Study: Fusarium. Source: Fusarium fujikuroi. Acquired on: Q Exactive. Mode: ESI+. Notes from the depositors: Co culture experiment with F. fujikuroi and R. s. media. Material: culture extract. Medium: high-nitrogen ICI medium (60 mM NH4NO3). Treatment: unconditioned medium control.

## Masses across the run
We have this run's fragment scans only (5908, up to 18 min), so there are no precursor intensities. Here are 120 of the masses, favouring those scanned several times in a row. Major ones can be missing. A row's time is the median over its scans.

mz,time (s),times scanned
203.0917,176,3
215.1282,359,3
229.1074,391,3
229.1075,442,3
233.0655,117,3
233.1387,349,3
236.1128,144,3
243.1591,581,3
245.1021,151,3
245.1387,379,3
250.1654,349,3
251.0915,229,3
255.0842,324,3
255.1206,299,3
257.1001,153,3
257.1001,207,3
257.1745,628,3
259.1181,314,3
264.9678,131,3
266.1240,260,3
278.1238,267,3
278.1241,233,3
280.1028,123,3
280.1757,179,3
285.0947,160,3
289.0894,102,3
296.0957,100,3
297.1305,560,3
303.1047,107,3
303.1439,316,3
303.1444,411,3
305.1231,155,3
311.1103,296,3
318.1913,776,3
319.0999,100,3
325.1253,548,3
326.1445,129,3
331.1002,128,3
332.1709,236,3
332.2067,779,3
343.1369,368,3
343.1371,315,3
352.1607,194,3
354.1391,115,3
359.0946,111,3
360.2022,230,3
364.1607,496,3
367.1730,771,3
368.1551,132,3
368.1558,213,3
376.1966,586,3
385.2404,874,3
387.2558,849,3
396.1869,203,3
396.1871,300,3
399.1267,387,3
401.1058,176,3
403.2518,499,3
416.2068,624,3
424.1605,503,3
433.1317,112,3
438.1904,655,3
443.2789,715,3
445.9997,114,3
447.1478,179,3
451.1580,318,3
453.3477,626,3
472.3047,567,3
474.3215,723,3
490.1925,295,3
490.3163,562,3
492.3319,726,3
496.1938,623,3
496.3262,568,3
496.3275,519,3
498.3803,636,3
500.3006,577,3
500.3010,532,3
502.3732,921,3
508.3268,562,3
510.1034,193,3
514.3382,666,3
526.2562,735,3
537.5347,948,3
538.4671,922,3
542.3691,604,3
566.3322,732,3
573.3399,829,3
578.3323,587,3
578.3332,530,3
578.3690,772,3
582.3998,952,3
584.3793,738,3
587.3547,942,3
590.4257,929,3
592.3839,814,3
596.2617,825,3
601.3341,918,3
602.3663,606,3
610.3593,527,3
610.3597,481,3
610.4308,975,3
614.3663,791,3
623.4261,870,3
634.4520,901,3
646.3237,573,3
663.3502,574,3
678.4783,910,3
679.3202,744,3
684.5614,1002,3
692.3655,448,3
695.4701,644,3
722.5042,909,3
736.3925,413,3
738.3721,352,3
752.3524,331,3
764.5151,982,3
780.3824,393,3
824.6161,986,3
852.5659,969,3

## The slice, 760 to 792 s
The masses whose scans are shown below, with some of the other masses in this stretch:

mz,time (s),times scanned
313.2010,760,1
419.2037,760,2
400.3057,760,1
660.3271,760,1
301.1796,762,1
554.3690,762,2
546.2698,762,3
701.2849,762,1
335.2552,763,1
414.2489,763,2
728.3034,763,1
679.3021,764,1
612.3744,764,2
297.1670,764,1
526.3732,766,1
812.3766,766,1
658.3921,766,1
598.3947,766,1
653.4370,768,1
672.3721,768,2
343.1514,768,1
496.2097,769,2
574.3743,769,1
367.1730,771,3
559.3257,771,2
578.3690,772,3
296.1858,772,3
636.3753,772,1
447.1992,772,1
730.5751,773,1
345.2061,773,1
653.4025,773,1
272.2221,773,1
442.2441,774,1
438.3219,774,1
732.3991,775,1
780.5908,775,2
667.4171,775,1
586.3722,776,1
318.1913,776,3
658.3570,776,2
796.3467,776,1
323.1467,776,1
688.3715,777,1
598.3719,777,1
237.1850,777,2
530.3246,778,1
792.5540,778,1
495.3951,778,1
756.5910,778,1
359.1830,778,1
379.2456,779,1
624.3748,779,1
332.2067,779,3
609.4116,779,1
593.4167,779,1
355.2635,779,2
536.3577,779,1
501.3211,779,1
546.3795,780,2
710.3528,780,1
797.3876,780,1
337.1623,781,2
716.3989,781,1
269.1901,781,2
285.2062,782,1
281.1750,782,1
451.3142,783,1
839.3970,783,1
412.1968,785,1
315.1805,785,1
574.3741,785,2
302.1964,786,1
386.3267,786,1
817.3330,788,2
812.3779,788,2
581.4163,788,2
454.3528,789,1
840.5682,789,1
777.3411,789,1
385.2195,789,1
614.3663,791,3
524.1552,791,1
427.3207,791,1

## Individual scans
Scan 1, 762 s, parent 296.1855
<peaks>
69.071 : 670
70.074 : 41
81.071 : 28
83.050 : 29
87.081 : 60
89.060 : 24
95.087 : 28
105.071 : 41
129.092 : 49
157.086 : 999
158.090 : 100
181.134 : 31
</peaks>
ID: C16H26NO4+; most likely C16H22O4 as [M+NH4]+. No structure assigned.
Peak assignments:
- 69.071: C5H9+
- 87.081: C5H11O+
- 105.071: C8H9+
- 129.092: C7H13O2+
- 157.086: C8H13O3+

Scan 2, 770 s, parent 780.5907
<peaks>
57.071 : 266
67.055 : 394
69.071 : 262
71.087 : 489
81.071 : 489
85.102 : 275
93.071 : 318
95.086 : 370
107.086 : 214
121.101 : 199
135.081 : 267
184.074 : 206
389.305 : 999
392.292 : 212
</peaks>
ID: The ion is C45H83NO7P+.
Peak assignments:
- 57.071: C4H9+
- 67.055: C5H7+
- 69.071: C5H9+
- 71.087: C5H11+
- 81.071: C6H9+
- 85.102: C6H13+
- 93.071: C7H9+
- 95.086: C7H11+
- 107.086: C8H11+
- 121.101: C9H13+
- 135.081: C9H11O+
- 184.074: C5H15NO4P+
- 389.305: C25H41O3+
- 392.292: C20H43NO4P+

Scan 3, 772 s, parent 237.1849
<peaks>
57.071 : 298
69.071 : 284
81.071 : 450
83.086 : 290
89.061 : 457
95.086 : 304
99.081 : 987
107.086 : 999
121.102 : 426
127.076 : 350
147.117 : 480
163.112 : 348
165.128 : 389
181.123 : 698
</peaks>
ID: C15H25O2+; most likely C15H24O2 as [M+H]+. No structure assigned.
Peak assignments:
- 57.071: C4H9+
- 69.071: C5H9+
- 81.071: C6H9+
- 83.086: C6H11+
- 95.086: C7H11+
- 99.081: C6H11O+
- 107.086: C8H11+
- 121.102: C9H13+
- 127.076: C7H11O2+
- 147.117: C11H15+ (C4H10O2 lost)
- 163.112: C11H15O+ (C4H10O lost)
- 165.128: C11H17O+ (C4H8O lost)
- 181.123: C11H17O2+ (C4H8 lost)

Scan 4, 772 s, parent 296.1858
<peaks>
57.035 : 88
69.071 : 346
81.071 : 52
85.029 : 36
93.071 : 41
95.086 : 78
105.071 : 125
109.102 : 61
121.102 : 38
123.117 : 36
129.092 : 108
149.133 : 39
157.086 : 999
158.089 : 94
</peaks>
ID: C16H26NO4+; most likely C16H22O4 as [M+NH4]+. No structure assigned.
Peak assignments:
- 57.035: C3H5O+
- 69.071: C5H9+
- 81.071: C6H9+
- 93.071: C7H9+
- 95.086: C7H11+
- 105.071: C8H9+
- 109.102: C8H13+
- 129.092: C7H13O2+
- 157.086: C8H13O3+

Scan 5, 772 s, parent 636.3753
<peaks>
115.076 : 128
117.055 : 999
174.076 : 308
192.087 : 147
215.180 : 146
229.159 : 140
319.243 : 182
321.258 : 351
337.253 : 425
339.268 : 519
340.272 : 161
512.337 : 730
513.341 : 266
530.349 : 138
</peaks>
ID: Low-mass fragments fit 117.055 C5H9O3+, 115.076 C6H11O2+. No confident formula. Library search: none.

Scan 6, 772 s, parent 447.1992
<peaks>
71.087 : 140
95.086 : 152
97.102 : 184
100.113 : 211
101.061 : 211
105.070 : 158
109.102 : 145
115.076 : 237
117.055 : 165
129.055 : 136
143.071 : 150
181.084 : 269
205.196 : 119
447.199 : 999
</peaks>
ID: Low-mass fragments fit 129.055 C6H9O3+, 117.055 C5H9O3+, 109.102 C8H13+, 105.070 C8H9+, 101.061 C5H9O2+, 100.113 C6H14N+, 97.102 C7H13+, 95.086 C7H11+, 71.087 C5H11+. No confident formula. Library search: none.

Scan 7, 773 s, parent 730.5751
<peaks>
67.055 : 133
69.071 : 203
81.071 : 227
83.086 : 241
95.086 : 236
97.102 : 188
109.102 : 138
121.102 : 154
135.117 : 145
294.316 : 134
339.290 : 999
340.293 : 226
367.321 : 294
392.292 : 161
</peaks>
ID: The ion is C41H81NO7P+. Likely class: Glycerophospholipids.
Peak assignments:
- 67.055: C5H7+
- 69.071: C5H9+
- 81.071: C6H9+
- 83.086: C6H11+
- 95.086: C7H11+
- 97.102: C7H13+
- 109.102: C8H13+
- 121.102: C9H13+
- 135.117: C10H15+
- 294.316: C20H40N+
- 339.290: C21H39O3+
- 367.321: C23H43O3+
- 392.292: C20H43NO4P+

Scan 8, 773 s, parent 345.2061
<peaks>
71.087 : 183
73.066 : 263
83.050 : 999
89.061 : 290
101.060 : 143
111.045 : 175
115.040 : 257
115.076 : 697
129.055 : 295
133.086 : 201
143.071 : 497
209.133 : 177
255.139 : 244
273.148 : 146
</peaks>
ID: Tentative composition C21H29O4+.
Peak assignments:
- 71.087: C5H11+
- 73.066: C4H9O+
- 83.050: C5H7O+
- 101.060: C5H9O2+
- 111.045: C6H7O2+
- 115.040: C5H7O3+
- 115.076: C6H11O2+
- 129.055: C6H9O3+
- 209.133: C16H17+
- 255.139: C17H19O2+ (C4H10O2 lost)
- 273.148: C17H21O3+ (C4H8O lost)

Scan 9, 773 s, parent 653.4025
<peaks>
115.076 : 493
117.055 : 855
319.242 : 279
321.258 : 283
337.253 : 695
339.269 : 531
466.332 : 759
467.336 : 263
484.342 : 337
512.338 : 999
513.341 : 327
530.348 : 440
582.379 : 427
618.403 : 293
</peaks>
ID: Low-mass fragments fit 117.055 C5H9O3+, 115.076 C6H11O2+. No confident formula. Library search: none.

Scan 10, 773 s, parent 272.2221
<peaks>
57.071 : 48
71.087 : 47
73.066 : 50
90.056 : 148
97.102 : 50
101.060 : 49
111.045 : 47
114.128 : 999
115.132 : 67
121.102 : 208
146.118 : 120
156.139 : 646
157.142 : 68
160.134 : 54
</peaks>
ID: C15H30NO3+; most likely C15H29NO3 as [M+H]+. No structure assigned.
Peak assignments:
- 57.071: C4H9+
- 71.087: C5H11+
- 73.066: C4H9O+
- 90.056: C3H8NO2+
- 97.102: C7H13+
- 101.060: C5H9O2+
- 111.045: C6H7O2+
- 114.128: C7H16N+
- 121.102: C9H13+
- 146.118: C7H16NO2+
- 156.139: C9H18NO+
- 160.134: C8H18NO2+

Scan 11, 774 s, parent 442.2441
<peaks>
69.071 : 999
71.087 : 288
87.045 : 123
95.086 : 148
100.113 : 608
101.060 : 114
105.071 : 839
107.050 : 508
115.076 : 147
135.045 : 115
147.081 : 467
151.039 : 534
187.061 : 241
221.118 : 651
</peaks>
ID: Tentative composition C22H36NO8+.
Peak assignments:
- 69.071: C5H9+
- 71.087: C5H11+
- 87.045: C4H7O2+
- 95.086: C7H11+
- 101.060: C5H9O2+
- 105.071: C8H9+
- 107.050: C7H7O+
- 115.076: C6H11O2+
- 135.045: C8H7O2+
- 147.081: C10H11O+
- 151.039: C8H7O3+
- 187.061: C8H11O5+
- 221.118: C13H17O3+

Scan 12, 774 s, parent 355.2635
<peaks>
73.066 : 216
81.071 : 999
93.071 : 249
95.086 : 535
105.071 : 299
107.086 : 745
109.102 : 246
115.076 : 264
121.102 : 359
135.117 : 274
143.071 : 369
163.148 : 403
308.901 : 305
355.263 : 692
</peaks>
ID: The ion is C24H35O2+. Likely class: Steroids and steroid derivatives.
Peak assignments:
- 73.066: C4H9O+
- 81.071: C6H9+
- 93.071: C7H9+
- 95.086: C7H11+
- 105.071: C8H9+
- 107.086: C8H11+
- 109.102: C8H13+
- 115.076: C6H11O2+
- 121.102: C9H13+
- 135.117: C10H15+
- 163.148: C12H19+
- 355.263: precursor

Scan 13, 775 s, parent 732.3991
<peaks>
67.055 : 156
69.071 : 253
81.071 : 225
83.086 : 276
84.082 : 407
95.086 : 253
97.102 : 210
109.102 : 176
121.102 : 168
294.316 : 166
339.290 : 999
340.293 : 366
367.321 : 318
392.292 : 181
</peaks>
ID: Tentative composition C36H62NO12S+.
Peak assignments:
- 67.055: C5H7+
- 69.071: C5H9+
- 81.071: C6H9+
- 83.086: C6H11+
- 95.086: C7H11+
- 97.102: C7H13+
- 109.102: C8H13+
- 121.102: C9H13+
- 294.316: C20H40N+
- 339.290: C21H39O3+
- 367.321: C23H43O3+
- 392.292: C24H40O4+•

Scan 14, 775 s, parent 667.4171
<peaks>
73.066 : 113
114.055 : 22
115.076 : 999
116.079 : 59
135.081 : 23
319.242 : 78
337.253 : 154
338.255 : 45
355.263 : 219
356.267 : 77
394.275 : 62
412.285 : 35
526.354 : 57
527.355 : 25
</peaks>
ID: Low-mass fragments fit 115.076 C6H11O2+, 73.066 C4H9O+. No confident formula. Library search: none.

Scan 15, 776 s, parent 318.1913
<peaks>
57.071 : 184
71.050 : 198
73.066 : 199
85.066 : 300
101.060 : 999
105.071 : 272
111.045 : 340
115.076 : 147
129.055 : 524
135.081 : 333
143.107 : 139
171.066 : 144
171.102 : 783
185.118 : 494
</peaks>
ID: C15H28NO6+; most likely C15H24O6 as [M+NH4]+. No structure assigned.
Peak assignments:
- 57.071: C4H9+
- 71.050: C4H7O+
- 73.066: C4H9O+
- 85.066: C5H9O+
- 101.060: C5H9O2+
- 105.071: C8H9+
- 111.045: C6H7O2+
- 115.076: C6H11O2+
- 129.055: C6H9O3+
- 135.081: C9H11O+
- 143.107: C8H15O2+
- 171.066: C8H11O4+
- 171.102: C9H15O3+
- 185.118: C10H17O3+

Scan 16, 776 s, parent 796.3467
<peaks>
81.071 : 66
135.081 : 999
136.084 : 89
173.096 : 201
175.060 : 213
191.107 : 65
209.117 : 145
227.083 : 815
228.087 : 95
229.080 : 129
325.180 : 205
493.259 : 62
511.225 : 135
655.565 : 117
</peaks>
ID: Low-mass fragments fit 81.071 C6H9+. No confident formula. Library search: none.

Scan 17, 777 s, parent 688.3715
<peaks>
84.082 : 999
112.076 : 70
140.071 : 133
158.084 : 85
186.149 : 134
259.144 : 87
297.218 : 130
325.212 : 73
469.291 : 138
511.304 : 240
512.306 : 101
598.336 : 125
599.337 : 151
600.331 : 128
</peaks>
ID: Low-mass fragments fit 140.071 C7H10NO2+, 84.082 C5H10N+. No confident formula. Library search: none.

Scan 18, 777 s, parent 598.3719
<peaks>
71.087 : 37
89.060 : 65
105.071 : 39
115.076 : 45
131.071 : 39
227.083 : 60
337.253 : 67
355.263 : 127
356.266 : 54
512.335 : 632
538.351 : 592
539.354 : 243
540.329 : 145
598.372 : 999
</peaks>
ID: Tentative composition C33H53NNaO7+.
Peak assignments:
- 71.087: C5H11+
- 105.071: C8H9+
- 115.076: C6H11O2+
- 131.071: C6H11O3+
- 512.335: C29H47NNaO5+ (C4H6O2 lost)
- 538.351: C31H49NNaO5+ (C2H4O2 lost)
- 540.329: C30H47NNaO6+ (C3H6O lost)
- 598.372: precursor

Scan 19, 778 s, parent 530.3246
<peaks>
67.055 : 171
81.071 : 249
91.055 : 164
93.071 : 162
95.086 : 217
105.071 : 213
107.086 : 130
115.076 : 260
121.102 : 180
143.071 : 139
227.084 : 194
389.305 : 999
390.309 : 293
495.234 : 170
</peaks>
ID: Lipid: LPE 22:4 (C27H48NO7P, [M+H]+).
Peak assignments:
- 67.055: C5H7+
- 81.071: C6H9+
- 91.055: C7H7+
- 93.071: C7H9+
- 95.086: C7H11+
- 105.071: C8H9+
- 107.086: C8H11+
- 115.076: C6H11O2+
- 121.102: C9H13+
- 227.084: C11H16O3P+
- 389.305: C25H41O3+

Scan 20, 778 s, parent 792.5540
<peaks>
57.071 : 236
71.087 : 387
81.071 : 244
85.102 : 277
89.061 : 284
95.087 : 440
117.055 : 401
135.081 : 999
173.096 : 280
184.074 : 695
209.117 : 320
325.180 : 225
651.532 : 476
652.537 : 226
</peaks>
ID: The ion is C45H79NO8P+.
Peak assignments:
- 57.071: C4H9+
- 71.087: C5H11+
- 81.071: C6H9+
- 85.102: C6H13+
- 95.087: C7H11+
- 117.055: C5H9O3+
- 135.081: C9H11O+
- 173.096: C12H13O+
- 184.074: C5H15NO4P+
- 209.117: C12H17O3+

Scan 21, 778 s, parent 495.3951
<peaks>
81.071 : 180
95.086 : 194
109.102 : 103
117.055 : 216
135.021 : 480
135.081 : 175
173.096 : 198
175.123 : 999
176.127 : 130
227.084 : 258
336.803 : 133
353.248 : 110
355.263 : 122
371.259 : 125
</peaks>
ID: Low-mass fragments fit 117.055 C5H9O3+, 109.102 C8H13+, 95.086 C7H11+, 81.071 C6H9+. No confident formula. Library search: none.

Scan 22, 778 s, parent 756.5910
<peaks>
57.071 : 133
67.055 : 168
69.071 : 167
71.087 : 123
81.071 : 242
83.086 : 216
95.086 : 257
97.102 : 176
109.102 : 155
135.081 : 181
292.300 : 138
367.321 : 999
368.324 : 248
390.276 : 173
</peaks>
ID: The ion is C43H83NO7P+. Likely class: Glycerophospholipids.
Peak assignments:
- 57.071: C4H9+
- 67.055: C5H7+
- 69.071: C5H9+
- 71.087: C5H11+
- 81.071: C6H9+
- 83.086: C6H11+
- 95.086: C7H11+
- 97.102: C7H13+
- 109.102: C8H13+
- 135.081: C9H11O+
- 292.300: C20H38N+
- 367.321: C23H43O3+
- 390.276: C20H41NO4P+

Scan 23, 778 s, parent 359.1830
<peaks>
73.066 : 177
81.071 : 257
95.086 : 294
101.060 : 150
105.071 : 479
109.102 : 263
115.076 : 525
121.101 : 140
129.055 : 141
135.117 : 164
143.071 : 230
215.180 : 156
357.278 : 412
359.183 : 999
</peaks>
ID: Tentative composition C19H28NaO5+.
Peak assignments:
- 73.066: C4H9O+
- 81.071: C6H9+
- 95.086: C7H11+
- 101.060: C5H9O2+
- 105.071: C8H9+
- 109.102: C8H13+
- 115.076: C6H11O2+
- 121.101: C9H13+
- 129.055: C6H9O3+
- 135.117: C10H15+
- 215.180: C16H23+
- 359.183: precursor

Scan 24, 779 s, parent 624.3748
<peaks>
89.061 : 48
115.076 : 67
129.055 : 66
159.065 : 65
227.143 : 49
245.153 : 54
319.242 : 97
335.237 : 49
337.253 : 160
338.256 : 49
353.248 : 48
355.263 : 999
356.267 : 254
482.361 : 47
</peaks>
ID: Tentative composition C33H54NO10+.
Peak assignments:
- 89.061: C4H9O2+
- 115.076: C6H11O2+
- 129.055: C6H9O3+
- 159.065: C7H11O4+
- 227.143: C16H19O+
- 245.153: C16H21O2+
- 319.242: C24H31+
- 335.237: C24H31O+
- 337.253: C24H33O+
- 353.248: C24H33O2+
- 355.263: C24H35O2+

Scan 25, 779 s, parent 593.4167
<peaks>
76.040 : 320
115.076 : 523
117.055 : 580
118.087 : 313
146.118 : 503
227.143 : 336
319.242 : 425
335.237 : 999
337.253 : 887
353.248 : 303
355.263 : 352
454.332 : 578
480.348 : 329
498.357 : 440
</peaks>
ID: Low-mass fragments fit 118.087 C5H12NO2+, 117.055 C5H9O3+, 76.040 C2H6NO2+. No confident formula. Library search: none.

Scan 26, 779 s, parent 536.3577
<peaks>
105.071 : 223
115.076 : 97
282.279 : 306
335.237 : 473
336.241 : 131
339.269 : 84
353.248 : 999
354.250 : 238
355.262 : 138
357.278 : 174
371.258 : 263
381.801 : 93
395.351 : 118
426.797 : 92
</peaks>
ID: Tentative composition C30H50NO7+.

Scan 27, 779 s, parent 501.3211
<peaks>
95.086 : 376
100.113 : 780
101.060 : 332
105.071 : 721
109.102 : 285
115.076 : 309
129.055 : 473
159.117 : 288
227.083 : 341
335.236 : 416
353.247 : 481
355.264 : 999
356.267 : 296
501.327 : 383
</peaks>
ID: Tentative composition C30H45O6+.
Peak assignments:
- 95.086: C7H11+
- 101.060: C5H9O2+
- 105.071: C8H9+
- 109.102: C8H13+
- 115.076: C6H11O2+
- 129.055: C6H9O3+
- 159.117: C12H15+
- 335.236: C24H31O+
- 353.247: C24H33O2+
- 355.264: C24H35O2+
- 501.327: precursor

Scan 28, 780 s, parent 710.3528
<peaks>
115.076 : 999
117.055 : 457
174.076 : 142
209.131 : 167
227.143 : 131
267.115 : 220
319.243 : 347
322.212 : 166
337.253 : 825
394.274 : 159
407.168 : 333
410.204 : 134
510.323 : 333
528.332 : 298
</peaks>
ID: Low-mass fragments fit 117.055 C5H9O3+. No confident formula. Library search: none.

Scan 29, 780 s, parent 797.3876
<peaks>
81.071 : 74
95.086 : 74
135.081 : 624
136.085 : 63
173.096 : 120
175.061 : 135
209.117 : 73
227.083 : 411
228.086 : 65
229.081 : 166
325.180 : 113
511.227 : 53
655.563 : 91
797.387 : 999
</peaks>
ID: Low-mass fragments fit 95.086 C7H11+, 81.071 C6H9+. No confident formula. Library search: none.

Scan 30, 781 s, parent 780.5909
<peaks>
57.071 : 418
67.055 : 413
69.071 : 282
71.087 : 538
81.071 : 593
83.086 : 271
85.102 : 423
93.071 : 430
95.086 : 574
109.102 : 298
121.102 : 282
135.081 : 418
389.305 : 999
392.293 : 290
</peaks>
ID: The ion is C45H83NO7P+. Likely class: Glycerophospholipids.
Peak assignments:
- 57.071: C4H9+
- 67.055: C5H7+
- 69.071: C5H9+
- 71.087: C5H11+
- 81.071: C6H9+
- 83.086: C6H11+
- 85.102: C6H13+
- 93.071: C7H9+
- 95.086: C7H11+
- 109.102: C8H13+
- 121.102: C9H13+
- 135.081: C9H11O+
- 389.305: C25H41O3+
- 392.293: C20H43NO4P+

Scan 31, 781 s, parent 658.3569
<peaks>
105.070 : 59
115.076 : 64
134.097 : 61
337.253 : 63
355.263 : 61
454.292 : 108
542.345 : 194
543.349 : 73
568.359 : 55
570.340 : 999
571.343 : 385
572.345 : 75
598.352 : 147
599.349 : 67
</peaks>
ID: Low-mass fragments fit 134.097 C9H12N+, 115.076 C6H11O2+, 105.070 C8H9+. No confident formula. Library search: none.

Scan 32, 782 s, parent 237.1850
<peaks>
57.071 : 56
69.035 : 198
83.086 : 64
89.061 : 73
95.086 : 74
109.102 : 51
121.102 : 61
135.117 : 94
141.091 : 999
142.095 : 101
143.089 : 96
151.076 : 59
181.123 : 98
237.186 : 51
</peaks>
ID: The ion is C15H25O2+.
Peak assignments:
- 57.071: C4H9+
- 69.035: C4H5O+
- 83.086: C6H11+
- 95.086: C7H11+
- 109.102: C8H13+
- 121.102: C9H13+
- 135.117: C10H15+
- 141.091: C8H13O2+ (C7H12 lost)
- 151.076: C9H11O2+ (C6H14 lost)
- 181.123: C11H17O2+ (C4H8 lost)
- 237.186: precursor

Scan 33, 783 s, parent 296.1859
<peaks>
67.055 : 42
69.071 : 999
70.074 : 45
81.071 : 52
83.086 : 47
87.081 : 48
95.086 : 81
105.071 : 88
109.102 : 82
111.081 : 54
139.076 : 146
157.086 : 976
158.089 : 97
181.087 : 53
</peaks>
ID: C16H26NO4+; most likely C16H22O4 as [M+NH4]+. No structure assigned.
Peak assignments:
- 67.055: C5H7+
- 69.071: C5H9+
- 81.071: C6H9+
- 83.086: C6H11+
- 87.081: C5H11O+
- 95.086: C7H11+
- 105.071: C8H9+
- 109.102: C8H13+
- 111.081: C7H11O+
- 139.076: C8H11O2+
- 157.086: C8H13O3+
- 181.087: C10H13O3+

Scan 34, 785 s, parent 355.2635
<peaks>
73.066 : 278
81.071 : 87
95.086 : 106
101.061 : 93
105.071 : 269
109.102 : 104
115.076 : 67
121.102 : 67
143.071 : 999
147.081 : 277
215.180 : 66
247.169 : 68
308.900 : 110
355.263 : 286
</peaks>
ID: C24H35O2+; most likely C24H38O4 as [M+H-2H2O]+. No structure assigned.

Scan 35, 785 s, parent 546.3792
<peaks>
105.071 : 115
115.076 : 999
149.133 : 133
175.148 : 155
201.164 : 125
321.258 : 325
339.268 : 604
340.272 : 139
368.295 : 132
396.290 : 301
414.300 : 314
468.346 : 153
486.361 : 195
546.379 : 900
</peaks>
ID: Tentative composition C32H52NO6+.
Peak assignments:
- 105.071: C8H9+
- 115.076: C6H11O2+
- 149.133: C11H17+
- 175.148: C13H19+
- 201.164: C15H21+
- 321.258: C24H33+
- 339.268: C24H35O+
- 368.295: C25H38NO+
- 396.290: C26H38NO2+
- 414.300: C26H40NO3+
- 486.361: C30H48NO4+ (C2H4O2 lost)
- 546.379: precursor

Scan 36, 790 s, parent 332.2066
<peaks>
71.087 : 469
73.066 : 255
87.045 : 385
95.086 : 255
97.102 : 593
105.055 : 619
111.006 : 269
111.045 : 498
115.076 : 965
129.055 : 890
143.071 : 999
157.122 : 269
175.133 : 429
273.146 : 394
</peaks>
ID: C16H30NO6+; most likely C16H26O6 as [M+NH4]+. No structure assigned.
Peak assignments:
- 71.087: C5H11+
- 73.066: C4H9O+
- 87.045: C4H7O2+
- 95.086: C7H11+
- 97.102: C7H13+
- 105.055: C4H9O3+
- 111.045: C6H7O2+
- 115.076: C6H11O2+
- 129.055: C6H9O3+
- 157.122: C9H17O2+
- 175.133: C9H19O3+

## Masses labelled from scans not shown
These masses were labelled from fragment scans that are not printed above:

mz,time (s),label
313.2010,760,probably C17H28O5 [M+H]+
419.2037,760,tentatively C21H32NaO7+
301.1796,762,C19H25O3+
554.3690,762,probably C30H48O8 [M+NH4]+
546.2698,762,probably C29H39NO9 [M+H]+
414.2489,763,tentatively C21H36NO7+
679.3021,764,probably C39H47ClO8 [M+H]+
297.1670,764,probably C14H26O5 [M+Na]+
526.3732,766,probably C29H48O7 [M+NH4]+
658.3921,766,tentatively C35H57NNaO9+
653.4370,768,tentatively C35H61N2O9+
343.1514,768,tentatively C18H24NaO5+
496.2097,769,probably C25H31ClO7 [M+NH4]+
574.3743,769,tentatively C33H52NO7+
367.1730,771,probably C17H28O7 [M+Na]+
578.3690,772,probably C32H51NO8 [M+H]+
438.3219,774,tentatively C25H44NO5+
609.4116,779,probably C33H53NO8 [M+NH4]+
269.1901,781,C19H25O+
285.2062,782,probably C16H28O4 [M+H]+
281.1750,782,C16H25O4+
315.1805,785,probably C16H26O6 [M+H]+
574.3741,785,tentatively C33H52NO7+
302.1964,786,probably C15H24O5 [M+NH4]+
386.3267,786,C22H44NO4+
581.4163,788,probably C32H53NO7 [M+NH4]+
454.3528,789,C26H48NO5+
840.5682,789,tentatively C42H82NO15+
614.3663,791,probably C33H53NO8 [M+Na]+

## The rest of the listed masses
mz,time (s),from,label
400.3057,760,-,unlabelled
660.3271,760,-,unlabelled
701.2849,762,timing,probably [M+Na]+ of the molecule that gives 679.3021 (C39H47ClO8)
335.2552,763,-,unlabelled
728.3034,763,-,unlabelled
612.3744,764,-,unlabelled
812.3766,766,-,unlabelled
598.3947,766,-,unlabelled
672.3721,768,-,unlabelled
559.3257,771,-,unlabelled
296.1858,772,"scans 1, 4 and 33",probably C16H22O4 [M+NH4]+
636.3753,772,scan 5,unlabelled
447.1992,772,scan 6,unlabelled
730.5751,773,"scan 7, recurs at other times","C41H81NO7P+ (perhaps background, or a peak's tail)"
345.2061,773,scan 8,tentatively C21H29O4+
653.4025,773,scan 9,unlabelled
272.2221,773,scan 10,probably C15H29NO3 [M+H]+
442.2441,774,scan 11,tentatively C22H36NO8+
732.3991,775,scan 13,tentatively C36H62NO12S+
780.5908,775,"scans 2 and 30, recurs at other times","C45H83NO7P+ (perhaps background, or a peak's tail)"
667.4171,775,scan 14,unlabelled
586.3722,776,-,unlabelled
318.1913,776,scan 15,probably C15H24O6 [M+NH4]+
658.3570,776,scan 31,unlabelled
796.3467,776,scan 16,unlabelled
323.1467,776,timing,probably [M+Na]+ of the molecule that gives 318.1913 (C15H24O6)
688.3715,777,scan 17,unlabelled
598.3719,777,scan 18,tentatively C33H53NNaO7+
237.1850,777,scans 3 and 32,probably C15H24O2 [M+H]+
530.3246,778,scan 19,"LPE 22:4, C27H48NO7P [M+H]+"
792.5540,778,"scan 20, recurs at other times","C45H79NO8P+ (perhaps background, or a peak's tail)"
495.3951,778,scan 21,unlabelled
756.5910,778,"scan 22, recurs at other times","C43H83NO7P+ (perhaps background, or a peak's tail)"
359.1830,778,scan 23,tentatively C19H28NaO5+
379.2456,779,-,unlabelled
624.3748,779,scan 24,tentatively C33H54NO10+
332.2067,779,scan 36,probably C16H26O6 [M+NH4]+
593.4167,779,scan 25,unlabelled
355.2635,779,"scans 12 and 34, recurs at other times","probably C24H38O4 [M+H-2H2O]+ (perhaps background, or a peak's tail)"
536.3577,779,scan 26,tentatively C30H50NO7+
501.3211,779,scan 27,tentatively C30H45O6+
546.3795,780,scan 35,tentatively C32H52NO6+
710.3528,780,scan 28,unlabelled
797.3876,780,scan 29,unlabelled
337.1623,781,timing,probably [M+Na]+ of the molecule that gives 332.2067 (C16H26O6)
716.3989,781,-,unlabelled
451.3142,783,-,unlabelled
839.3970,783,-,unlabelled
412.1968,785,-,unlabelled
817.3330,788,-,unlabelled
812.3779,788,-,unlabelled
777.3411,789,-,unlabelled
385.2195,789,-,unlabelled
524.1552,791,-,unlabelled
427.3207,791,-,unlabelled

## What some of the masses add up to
- At 764 s, 2 masses probably come from one molecule, C39H47ClO8: 679.3021 [M+H]+ and 701.2849 [M+Na]+.
- At 776 s, 2 masses probably come from one molecule, C15H24O6: 318.1913 [M+NH4]+ and 323.1467 [M+Na]+.
- At 779 s, 2 masses probably come from one molecule, C16H26O6: 332.2067 [M+NH4]+ and 337.1623 [M+Na]+.